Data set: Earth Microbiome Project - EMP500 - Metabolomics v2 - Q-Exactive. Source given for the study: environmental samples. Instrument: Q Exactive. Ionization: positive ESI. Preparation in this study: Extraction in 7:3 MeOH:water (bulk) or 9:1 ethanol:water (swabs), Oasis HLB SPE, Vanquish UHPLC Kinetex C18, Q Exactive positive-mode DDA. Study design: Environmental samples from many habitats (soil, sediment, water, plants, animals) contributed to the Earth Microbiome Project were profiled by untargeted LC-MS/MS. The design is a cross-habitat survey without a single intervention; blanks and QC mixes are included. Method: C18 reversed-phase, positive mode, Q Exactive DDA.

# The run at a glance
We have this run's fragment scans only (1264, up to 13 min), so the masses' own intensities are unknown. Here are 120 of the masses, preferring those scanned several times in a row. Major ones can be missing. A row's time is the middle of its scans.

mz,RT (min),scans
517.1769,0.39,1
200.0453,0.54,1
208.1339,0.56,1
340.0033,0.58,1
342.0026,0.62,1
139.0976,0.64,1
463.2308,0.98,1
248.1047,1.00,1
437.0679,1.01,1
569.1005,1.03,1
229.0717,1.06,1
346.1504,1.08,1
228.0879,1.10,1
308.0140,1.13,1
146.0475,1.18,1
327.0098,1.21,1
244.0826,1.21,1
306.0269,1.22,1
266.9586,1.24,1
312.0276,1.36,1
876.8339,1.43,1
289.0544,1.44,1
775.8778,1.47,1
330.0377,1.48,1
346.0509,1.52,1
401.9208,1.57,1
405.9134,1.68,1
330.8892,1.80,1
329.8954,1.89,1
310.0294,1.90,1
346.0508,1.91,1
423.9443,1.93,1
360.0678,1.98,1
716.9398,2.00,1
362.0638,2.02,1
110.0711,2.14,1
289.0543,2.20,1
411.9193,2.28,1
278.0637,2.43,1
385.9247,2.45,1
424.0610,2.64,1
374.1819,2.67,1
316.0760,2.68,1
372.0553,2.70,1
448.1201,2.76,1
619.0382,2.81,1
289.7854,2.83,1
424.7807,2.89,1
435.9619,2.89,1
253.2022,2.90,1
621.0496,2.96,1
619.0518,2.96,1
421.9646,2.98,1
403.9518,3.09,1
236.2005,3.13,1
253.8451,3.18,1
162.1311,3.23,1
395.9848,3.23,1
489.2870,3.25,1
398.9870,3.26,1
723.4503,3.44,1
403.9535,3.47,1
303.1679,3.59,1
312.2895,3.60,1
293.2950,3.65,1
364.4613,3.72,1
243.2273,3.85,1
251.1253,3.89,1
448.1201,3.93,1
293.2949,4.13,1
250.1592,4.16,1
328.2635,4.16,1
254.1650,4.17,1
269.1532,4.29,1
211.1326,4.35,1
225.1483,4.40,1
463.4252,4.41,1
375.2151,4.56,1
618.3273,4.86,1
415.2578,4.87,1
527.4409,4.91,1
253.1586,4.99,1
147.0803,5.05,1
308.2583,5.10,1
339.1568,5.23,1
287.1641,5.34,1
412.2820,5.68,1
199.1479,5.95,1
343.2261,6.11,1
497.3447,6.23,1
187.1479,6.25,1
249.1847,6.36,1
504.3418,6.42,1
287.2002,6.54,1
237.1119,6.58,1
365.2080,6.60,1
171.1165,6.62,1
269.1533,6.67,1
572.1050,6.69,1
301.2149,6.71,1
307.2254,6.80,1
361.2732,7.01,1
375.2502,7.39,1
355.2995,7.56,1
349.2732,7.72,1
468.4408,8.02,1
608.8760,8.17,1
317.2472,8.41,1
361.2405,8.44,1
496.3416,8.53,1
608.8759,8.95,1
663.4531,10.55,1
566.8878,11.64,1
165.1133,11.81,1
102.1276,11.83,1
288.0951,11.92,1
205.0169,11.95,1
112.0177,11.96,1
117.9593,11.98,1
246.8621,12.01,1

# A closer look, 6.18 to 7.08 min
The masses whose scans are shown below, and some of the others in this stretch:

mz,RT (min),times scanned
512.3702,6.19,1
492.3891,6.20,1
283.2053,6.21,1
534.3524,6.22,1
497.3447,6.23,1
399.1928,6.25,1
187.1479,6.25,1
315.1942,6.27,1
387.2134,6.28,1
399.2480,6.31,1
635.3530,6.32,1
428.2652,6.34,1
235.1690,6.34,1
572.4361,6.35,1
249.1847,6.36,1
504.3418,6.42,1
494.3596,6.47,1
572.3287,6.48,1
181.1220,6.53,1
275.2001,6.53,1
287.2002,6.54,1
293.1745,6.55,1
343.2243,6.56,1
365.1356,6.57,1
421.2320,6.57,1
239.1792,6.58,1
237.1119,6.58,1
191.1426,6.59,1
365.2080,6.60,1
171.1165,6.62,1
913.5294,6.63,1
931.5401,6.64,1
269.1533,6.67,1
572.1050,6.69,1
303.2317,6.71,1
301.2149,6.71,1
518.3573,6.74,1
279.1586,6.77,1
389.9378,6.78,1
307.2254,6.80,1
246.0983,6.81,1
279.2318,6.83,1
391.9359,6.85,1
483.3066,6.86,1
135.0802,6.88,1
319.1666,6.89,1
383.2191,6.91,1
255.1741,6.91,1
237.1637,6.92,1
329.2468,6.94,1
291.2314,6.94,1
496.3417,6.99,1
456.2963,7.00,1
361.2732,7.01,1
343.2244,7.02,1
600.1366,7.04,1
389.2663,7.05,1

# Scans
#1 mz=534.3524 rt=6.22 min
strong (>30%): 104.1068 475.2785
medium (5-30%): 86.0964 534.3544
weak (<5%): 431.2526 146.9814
Ion C25H54NNaO7P+, likely [M+Na]+ of C25H54NO7P; structure open. Class: Glycerophospholipids.
Peak assignments:
  534.3544 = C25H54NNaO7P+ precursor
  475.2785 = C22H45NaO7P+ (C3H9N lost)
  104.1068 = C5H14NO+
  86.0964 = C5H12N+

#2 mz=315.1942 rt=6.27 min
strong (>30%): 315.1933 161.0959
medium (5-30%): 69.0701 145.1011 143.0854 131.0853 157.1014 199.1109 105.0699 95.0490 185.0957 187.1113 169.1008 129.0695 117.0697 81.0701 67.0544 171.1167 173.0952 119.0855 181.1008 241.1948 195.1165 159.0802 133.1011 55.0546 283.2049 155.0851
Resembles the [M+H-H2O]+ spectrum of FA 20:5;O (m/z 301.2162); the precursor differs by +O -H2. Ion formula C20H27O3+. The link is tentative.
Peak assignments:
  315.1933 = C20H27O3+ precursor
  241.1948 = C18H25+ (C2H2O3 lost)
  199.1109 = C14H15O+
  195.1165 = C15H15+
  187.1113 = C13H15O+
  185.0957 = C13H13O+
  181.1008 = C14H13+
  173.0952 = C12H13O+
  171.1167 = C13H15+
  169.1008 = C13H13+
  161.0959 = C11H13O+
  159.0802 = C11H11O+
  157.1014 = C12H13+
  155.0851 = C12H11+
  145.1011 = C11H13+
  143.0854 = C11H11+
  133.1011 = C10H13+
  131.0853 = C10H11+
  129.0695 = C10H9+
  119.0855 = C9H11+
  117.0697 = C9H9+
  105.0699 = C8H9+
  95.0490 = C6H7O+
  81.0701 = C6H9+
  69.0701 = C5H9+
  67.0544 = C5H7+
  55.0546 = C4H7+

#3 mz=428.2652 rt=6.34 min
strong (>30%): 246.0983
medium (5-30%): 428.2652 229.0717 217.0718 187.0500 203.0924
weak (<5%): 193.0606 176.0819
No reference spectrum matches. Formula: undetermined.

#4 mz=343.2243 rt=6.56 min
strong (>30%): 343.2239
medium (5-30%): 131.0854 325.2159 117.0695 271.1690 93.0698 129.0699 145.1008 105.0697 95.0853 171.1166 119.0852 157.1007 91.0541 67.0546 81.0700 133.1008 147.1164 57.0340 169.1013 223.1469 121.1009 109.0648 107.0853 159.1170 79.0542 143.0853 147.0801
The ion is C20H32NaO3+. Another ion of the same compound would help confirm this.
Peak assignments:
  343.2239 = C20H32NaO3+ precursor
  171.1166 = C13H15+
  169.1013 = C13H13+
  159.1170 = C12H15+
  157.1007 = C12H13+
  147.1164 = C11H15+
  147.0801 = C10H11O+
  145.1008 = C11H13+
  143.0853 = C11H11+
  133.1008 = C10H13+
  131.0854 = C10H11+
  129.0699 = C10H9+
  121.1009 = C9H13+
  119.0852 = C9H11+
  117.0695 = C9H9+
  109.0648 = C7H9O+
  107.0853 = C8H11+
  105.0697 = C8H9+
  95.0853 = C7H11+
  93.0698 = C7H9+
  91.0541 = C7H7+
  81.0700 = C6H9+
  79.0542 = C6H7+
  67.0546 = C5H7+
  57.0340 = C3H5O+

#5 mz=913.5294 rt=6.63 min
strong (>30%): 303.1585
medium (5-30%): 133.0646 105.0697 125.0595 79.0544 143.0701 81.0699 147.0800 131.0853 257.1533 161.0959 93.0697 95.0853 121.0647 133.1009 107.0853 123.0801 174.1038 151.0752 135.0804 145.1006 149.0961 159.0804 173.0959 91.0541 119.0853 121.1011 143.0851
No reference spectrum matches. Formula: undetermined. Small ions: 151.0752 C9H11O2+, 149.0961 C10H13O+, 145.1006 C11H13+, 143.0851 C11H11+, 143.0701 C7H11O3+, 135.0804 C9H11O+, 133.1009 C10H13+, 131.0853 C10H11+, 125.0595 C7H9O2+, 123.0801 C8H11O+, 121.1011 C9H13+, 121.0647 C8H9O+, 119.0853 C9H11+, 107.0853 C8H11+, 105.0697 C8H9+, 95.0853 C7H11+, 93.0697 C7H9+, 91.0541 C7H7+, 81.0699 C6H9+, 79.0544 C6H7+.

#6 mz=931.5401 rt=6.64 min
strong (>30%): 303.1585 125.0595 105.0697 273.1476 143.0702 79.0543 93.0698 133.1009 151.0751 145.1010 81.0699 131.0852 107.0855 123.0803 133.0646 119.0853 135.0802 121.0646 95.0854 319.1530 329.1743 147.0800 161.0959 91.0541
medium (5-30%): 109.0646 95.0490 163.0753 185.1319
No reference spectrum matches. Formula: undetermined. Small ions: 151.0751 C9H11O2+, 145.1010 C11H13+, 143.0702 C7H11O3+, 135.0802 C9H11O+, 133.1009 C10H13+, 131.0852 C10H11+, 125.0595 C7H9O2+, 123.0803 C8H11O+, 121.0646 C8H9O+, 119.0853 C9H11+, 109.0646 C7H9O+, 107.0855 C8H11+, 105.0697 C8H9+, 95.0854 C7H11+, 95.0490 C6H7O+, 93.0698 C7H9+, 91.0541 C7H7+, 81.0699 C6H9+, 79.0543 C6H7+. Often a marker: 91.0541 (benzyl or tropylium); isomers are possible.

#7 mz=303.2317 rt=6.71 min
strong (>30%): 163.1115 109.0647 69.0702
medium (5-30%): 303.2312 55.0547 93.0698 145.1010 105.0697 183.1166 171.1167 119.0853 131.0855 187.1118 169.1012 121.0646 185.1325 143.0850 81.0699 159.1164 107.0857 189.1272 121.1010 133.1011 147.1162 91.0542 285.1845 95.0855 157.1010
The ion is C20H31O2+.
Peak assignments:
  303.2312 = C20H31O2+ precursor
  189.1272 = C13H17O+
  187.1118 = C13H15O+
  185.1325 = C14H17+
  171.1167 = C13H15+
  163.1115 = C11H15O+
  159.1164 = C12H15+
  157.1010 = C12H13+
  147.1162 = C11H15+
  145.1010 = C11H13+
  143.0850 = C11H11+
  133.1011 = C10H13+
  131.0855 = C10H11+
  121.1010 = C9H13+
  121.0646 = C8H9O+
  119.0853 = C9H11+
  109.0647 = C7H9O+
  107.0857 = C8H11+
  105.0697 = C8H9+
  95.0855 = C7H11+
  93.0698 = C7H9+
  91.0542 = C7H7+
  81.0699 = C6H9+
  69.0702 = C5H9+
  55.0547 = C4H7+

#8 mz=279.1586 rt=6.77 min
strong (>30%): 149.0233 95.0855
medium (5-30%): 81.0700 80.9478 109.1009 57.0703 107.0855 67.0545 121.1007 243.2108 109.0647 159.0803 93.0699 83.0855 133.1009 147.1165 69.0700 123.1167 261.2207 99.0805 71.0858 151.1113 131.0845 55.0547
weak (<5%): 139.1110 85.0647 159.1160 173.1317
[M+H]+ of C16H22O4; a weak lead is Dibutyl phthalate, CCCCOC(=O)c1ccccc1C(=O)OCCCC or something close to it. Class: Benzene and substituted derivatives.
Peak assignments:
  173.1317 = C13H17+
  159.1160 = C12H15+
  159.0803 = C11H11O+
  151.1113 = C10H15O+
  149.0233 = C8H5O3+
  147.1165 = C11H15+
  139.1110 = C9H15O+
  133.1009 = C10H13+
  131.0845 = C10H11+
  123.1167 = C9H15+
  121.1007 = C9H13+
  109.1009 = C8H13+
  109.0647 = C7H9O+
  107.0855 = C8H11+
  99.0805 = C6H11O+
  95.0855 = C7H11+
  93.0699 = C7H9+
  85.0647 = C5H9O+
  83.0855 = C6H11+
  81.0700 = C6H9+
  71.0858 = C5H11+
  69.0700 = C5H9+
  67.0545 = C5H7+
  57.0703 = C4H9+
  55.0547 = C4H7+

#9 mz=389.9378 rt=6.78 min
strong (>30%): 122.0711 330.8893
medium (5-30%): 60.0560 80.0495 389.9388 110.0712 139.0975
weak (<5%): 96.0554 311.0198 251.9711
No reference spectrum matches. Formula: undetermined. Small ions: 139.0975 C6H11N4+, 122.0711 C6H8N3+, 110.0712 C5H8N3+, 80.0495 C5H6N+.

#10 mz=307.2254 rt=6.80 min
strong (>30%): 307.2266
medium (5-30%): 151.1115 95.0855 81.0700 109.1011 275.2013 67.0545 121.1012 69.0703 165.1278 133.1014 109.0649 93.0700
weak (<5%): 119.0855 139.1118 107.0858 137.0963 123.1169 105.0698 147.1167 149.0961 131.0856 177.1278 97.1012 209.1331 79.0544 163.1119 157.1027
Level 3: related to FA 18:4 ethyl ester, with +O -CH2 (+1.9793 Da). Ion C19H31O3+, neutral C19H30O3. The formula is firmer than the structure.
Peak assignments:
  307.2266 = C19H31O3+ precursor
  177.1278 = C12H17O+
  165.1278 = C11H17O+
  163.1119 = C11H15O+
  151.1115 = C10H15O+
  149.0961 = C10H13O+
  147.1167 = C11H15+
  137.0963 = C9H13O+
  133.1014 = C10H13+
  131.0856 = C10H11+
  123.1169 = C9H15+
  121.1012 = C9H13+
  119.0855 = C9H11+
  109.1011 = C8H13+
  109.0649 = C7H9O+
  107.0858 = C8H11+
  105.0698 = C8H9+
  97.1012 = C7H13+
  95.0855 = C7H11+
  93.0700 = C7H9+
  81.0700 = C6H9+
  79.0544 = C6H7+
  69.0703 = C5H9+
  67.0545 = C5H7+

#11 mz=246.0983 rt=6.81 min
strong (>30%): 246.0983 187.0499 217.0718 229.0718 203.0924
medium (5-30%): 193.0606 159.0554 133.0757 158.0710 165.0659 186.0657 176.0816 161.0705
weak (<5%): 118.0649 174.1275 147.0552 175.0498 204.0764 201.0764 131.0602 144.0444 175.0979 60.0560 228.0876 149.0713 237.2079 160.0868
[M+H]+ of C11H11N5O2; a weak lead is N=C1NC(=O)C(=C2CCNC(=O)c3[nH]ccc32)N1 or something close to it.
Peak assignments:
  246.0983 = C11H12N5O2+ precursor
  229.0718 = C11H9N4O2+ (NH3 lost)
  217.0718 = C10H9N4O2+ (CH3N lost)
  204.0764 = C10H10N3O2+ (CH2N2 lost)
  203.0924 = C10H11N4O+ (HNCO lost)
  201.0764 = C10H9N4O+ (CH3NO lost)
  187.0499 = C10H7N2O2+ (CH5N3 lost)
  186.0657 = C10H8N3O+ (CH4N2O lost)
  176.0816 = C9H10N3O+ (C2H2N2O lost)
  175.0498 = C9H7N2O2+ (C2H5N3 lost)
  165.0659 = C8H9N2O2+ (C3H3N3 lost)
  161.0705 = C9H9N2O+ (C2H3N3O lost)
  159.0554 = C9H7N2O+ (C2H5N3O lost)
  158.0710 = C9H8N3+ (C2H4N2O2 lost)
  147.0552 = C8H7N2O+ (C3H5N3O lost)
  133.0757 = C8H9N2+
  131.0602 = C8H7N2+
  118.0649 = C8H8N+
Ranked candidates for C11H11N5O2 [M+H]+:
  36% N=C1NC(=O)C(=C2CCNC(=O)c3[nH]ccc32)N1
  6% NC1=NC(=C2CNC(=O)c3[nH]ccc3C2)C(=O)N1
  58% other

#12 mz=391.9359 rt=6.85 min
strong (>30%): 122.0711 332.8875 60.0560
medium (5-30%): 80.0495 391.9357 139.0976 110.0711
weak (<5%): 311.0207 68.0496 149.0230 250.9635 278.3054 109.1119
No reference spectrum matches. Formula: undetermined. Small ions: 139.0976 C6H11N4+, 122.0711 C6H8N3+, 110.0711 C5H8N3+, 80.0495 C5H6N+.

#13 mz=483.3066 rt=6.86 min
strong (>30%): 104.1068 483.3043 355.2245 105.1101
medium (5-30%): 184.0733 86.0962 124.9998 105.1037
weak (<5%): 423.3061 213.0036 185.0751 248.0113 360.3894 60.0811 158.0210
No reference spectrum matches. Formula: undetermined. Small ions: 104.1068 C5H14NO+, 86.0962 C5H12N+. Often a marker: 104.1068 (choline); isomers are possible.

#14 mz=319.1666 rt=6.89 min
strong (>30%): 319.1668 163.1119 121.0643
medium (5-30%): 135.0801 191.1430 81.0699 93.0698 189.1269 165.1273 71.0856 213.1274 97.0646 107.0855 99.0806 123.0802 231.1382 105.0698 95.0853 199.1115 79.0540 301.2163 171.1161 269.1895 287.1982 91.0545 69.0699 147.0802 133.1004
Best ion formula, uncertain: C20H24NaO2+. Another ion of the same compound would help confirm this.
Peak assignments:
  319.1668 = C20H24NaO2+ precursor
  231.1382 = C15H19O2+ (C5H5Na lost)
  213.1274 = C15H17O+
  199.1115 = C14H15O+
  191.1430 = C13H19O+
  189.1269 = C13H17O+
  171.1161 = C13H15+
  165.1273 = C11H17O+
  163.1119 = C11H15O+
  147.0802 = C10H11O+
  135.0801 = C9H11O+
  133.1004 = C10H13+
  123.0802 = C8H11O+
  121.0643 = C8H9O+
  107.0855 = C8H11+
  105.0698 = C8H9+
  99.0806 = C6H11O+
  97.0646 = C6H9O+
  95.0853 = C7H11+
  93.0698 = C7H9+
  91.0545 = C7H7+
  81.0699 = C6H9+
  79.0540 = C6H7+
  71.0856 = C5H11+
  69.0699 = C5H9+

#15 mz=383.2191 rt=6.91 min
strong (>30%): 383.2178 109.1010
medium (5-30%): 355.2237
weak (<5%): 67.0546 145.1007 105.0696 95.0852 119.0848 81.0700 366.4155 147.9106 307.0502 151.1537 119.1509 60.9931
Best ion formula, uncertain: C22H32NaO4+.
Peak assignments:
  383.2178 = C22H32NaO4+ precursor
  355.2237 = C21H32NaO3+ (CO lost)
  145.1007 = C11H13+
  119.0848 = C9H11+
  109.1010 = C8H13+
  105.0696 = C8H9+
  95.0852 = C7H11+
  81.0700 = C6H9+
  67.0546 = C5H7+

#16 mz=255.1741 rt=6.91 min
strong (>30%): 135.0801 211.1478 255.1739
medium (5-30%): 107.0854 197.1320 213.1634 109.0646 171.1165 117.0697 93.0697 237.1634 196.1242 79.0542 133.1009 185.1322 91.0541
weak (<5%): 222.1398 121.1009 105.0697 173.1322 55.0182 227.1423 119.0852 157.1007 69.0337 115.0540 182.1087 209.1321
The ion is C18H23O+.
Peak assignments:
  255.1739 = C18H23O+ precursor
  237.1634 = C18H21+ (H2O lost)
  213.1634 = C16H21+ (C2H2O lost)
  211.1478 = C16H19+ (C2H4O lost)
  197.1320 = C15H17+ (C3H6O lost)
  185.1322 = C14H17+ (C4H6O lost)
  171.1165 = C13H15+ (C5H8O lost)
  135.0801 = C9H11O+
  133.1009 = C10H13+
  121.1009 = C9H13+
  117.0697 = C9H9+
  109.0646 = C7H9O+
  107.0854 = C8H11+
  93.0697 = C7H9+
  91.0541 = C7H7+
  79.0542 = C6H7+

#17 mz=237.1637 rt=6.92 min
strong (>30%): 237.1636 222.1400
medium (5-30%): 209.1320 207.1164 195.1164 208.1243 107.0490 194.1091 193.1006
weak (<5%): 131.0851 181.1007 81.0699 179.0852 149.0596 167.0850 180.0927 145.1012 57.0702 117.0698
The ion is C18H21+.
Peak assignments:
  237.1636 = C18H21+ precursor
  222.1400 = C17H18+•
  209.1320 = C16H17+ (C2H4 lost)
  208.1243 = C16H16+•
  207.1164 = C16H15+ (C2H6 lost)
  195.1164 = C15H15+ (C3H6 lost)
  193.1006 = C15H13+ (C3H8 lost)
  181.1007 = C14H13+ (C4H8 lost)
  131.0851 = C10H11+

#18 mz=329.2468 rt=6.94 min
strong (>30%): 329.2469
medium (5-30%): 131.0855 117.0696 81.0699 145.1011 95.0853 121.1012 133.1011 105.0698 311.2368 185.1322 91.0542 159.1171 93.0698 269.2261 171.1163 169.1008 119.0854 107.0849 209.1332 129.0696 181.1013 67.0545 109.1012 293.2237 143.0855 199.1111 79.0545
Probably FA 22:5;O, C22H34O3, as [M+H-H2O]+.
Peak assignments:
  329.2469 = C22H33O2+ precursor
  311.2368 = C22H31O+ (H2O lost)
  269.2261 = C20H29+ (C2H4O2 lost)
  199.1111 = C14H15O+
  185.1322 = C14H17+
  171.1163 = C13H15+
  169.1008 = C13H13+
  159.1171 = C12H15+
  145.1011 = C11H13+
  143.0855 = C11H11+
  133.1011 = C10H13+
  131.0855 = C10H11+
  129.0696 = C10H9+
  121.1012 = C9H13+
  119.0854 = C9H11+
  117.0696 = C9H9+
  109.1012 = C8H13+
  107.0849 = C8H11+
  105.0698 = C8H9+
  95.0853 = C7H11+
  93.0698 = C7H9+
  91.0542 = C7H7+
  81.0699 = C6H9+
  79.0545 = C6H7+
  67.0545 = C5H7+

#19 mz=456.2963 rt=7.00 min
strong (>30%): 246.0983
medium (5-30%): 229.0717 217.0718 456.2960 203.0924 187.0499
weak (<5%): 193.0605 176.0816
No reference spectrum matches. Formula: undetermined.

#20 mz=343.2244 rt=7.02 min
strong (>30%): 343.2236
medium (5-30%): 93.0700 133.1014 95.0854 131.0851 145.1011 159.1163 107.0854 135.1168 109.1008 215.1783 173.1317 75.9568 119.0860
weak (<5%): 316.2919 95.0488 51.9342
Best ion formula, uncertain: C20H32NaO3+.
Peak assignments:
  343.2236 = C20H32NaO3+ precursor
  215.1783 = C16H23+
  173.1317 = C13H17+
  159.1163 = C12H15+
  145.1011 = C11H13+
  135.1168 = C10H15+
  133.1014 = C10H13+
  131.0851 = C10H11+
  119.0860 = C9H11+
  109.1008 = C8H13+
  107.0854 = C8H11+
  95.0854 = C7H11+
  95.0488 = C6H7O+
  93.0700 = C7H9+

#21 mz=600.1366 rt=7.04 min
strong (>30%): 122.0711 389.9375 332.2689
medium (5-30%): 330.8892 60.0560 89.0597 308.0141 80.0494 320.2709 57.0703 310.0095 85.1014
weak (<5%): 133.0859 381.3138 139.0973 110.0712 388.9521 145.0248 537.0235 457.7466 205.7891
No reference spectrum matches. Formula: undetermined. Small ions: 122.0711 C6H8N3+, 89.0597 C4H9O2+, 85.1014 C6H13+, 80.0494 C5H6N+, 57.0703 C4H9+. Often a marker: 89.0597 (polyethylene glycol unit); isomers are possible.

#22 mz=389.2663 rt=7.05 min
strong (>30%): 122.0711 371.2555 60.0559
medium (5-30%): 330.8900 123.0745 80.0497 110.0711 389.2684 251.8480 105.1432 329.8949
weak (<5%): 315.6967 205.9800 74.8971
Best ion formula, uncertain: C22H38NaO4+. This scan alone may not settle the call.

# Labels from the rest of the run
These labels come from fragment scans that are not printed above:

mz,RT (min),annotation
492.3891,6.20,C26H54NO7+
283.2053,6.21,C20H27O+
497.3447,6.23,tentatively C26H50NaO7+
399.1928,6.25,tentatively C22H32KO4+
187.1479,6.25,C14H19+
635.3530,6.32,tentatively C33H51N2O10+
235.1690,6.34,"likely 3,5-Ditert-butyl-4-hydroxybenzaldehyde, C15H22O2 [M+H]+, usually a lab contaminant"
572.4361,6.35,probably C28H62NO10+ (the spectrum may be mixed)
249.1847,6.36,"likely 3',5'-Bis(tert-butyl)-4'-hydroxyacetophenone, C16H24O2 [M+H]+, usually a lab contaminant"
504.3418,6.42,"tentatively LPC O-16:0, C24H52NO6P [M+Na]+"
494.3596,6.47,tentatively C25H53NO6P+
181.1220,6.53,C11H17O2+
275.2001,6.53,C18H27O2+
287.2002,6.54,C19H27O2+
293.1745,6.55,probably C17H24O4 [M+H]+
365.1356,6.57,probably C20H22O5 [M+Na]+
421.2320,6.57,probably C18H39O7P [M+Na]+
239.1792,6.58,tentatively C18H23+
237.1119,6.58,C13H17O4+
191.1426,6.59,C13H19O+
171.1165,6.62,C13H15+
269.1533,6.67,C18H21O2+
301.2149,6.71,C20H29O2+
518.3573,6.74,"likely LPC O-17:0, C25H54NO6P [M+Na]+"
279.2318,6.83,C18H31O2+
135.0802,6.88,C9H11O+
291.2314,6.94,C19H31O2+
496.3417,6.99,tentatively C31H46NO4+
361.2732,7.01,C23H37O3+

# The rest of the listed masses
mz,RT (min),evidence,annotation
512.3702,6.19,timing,probably [M+H]+ of the molecule that gives 534.3524 (C25H54NO7P)
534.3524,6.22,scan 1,probably C25H54NO7P [M+Na]+
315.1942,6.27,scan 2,C20H27O3+
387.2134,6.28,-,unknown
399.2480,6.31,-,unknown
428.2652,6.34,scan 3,unknown
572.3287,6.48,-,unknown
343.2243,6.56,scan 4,probably C20H32NaO3+
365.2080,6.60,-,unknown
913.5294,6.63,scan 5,unknown
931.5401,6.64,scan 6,unknown
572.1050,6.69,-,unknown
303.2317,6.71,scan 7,C20H31O2+
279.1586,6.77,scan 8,"tentatively Dibutyl phthalate or an isomer, C16H22O4 [M+H]+, usually a lab contaminant"
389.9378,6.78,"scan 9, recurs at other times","unknown (perhaps background, or a peak's tail)"
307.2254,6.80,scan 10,C19H31O3+
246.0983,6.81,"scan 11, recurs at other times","tentatively N=C1NC(=O)C(=C2CCNC(=O)c3[nH]ccc32)N1 or an isomer, C11H11N5O2 [M+H]+ (perhaps background, or a peak's tail)"
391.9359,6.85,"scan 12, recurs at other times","unknown (perhaps background, or a peak's tail)"
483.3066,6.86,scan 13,unknown
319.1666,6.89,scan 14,tentatively C20H24NaO2+
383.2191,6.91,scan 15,tentatively C22H32NaO4+
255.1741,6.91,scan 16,C18H23O+
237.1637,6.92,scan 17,C18H21+
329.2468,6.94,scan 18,"likely FA 22:5;O, C22H34O3 [M+H-H2O]+"
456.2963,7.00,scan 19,unknown
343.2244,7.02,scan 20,tentatively C20H32NaO3+
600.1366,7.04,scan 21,unknown
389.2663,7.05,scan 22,tentatively C22H38NaO4+

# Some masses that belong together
- At 6.22 min, 2 masses probably come from one molecule, C25H54NO7P: 534.3524 [M+Na]+ and 512.3702 [M+H]+.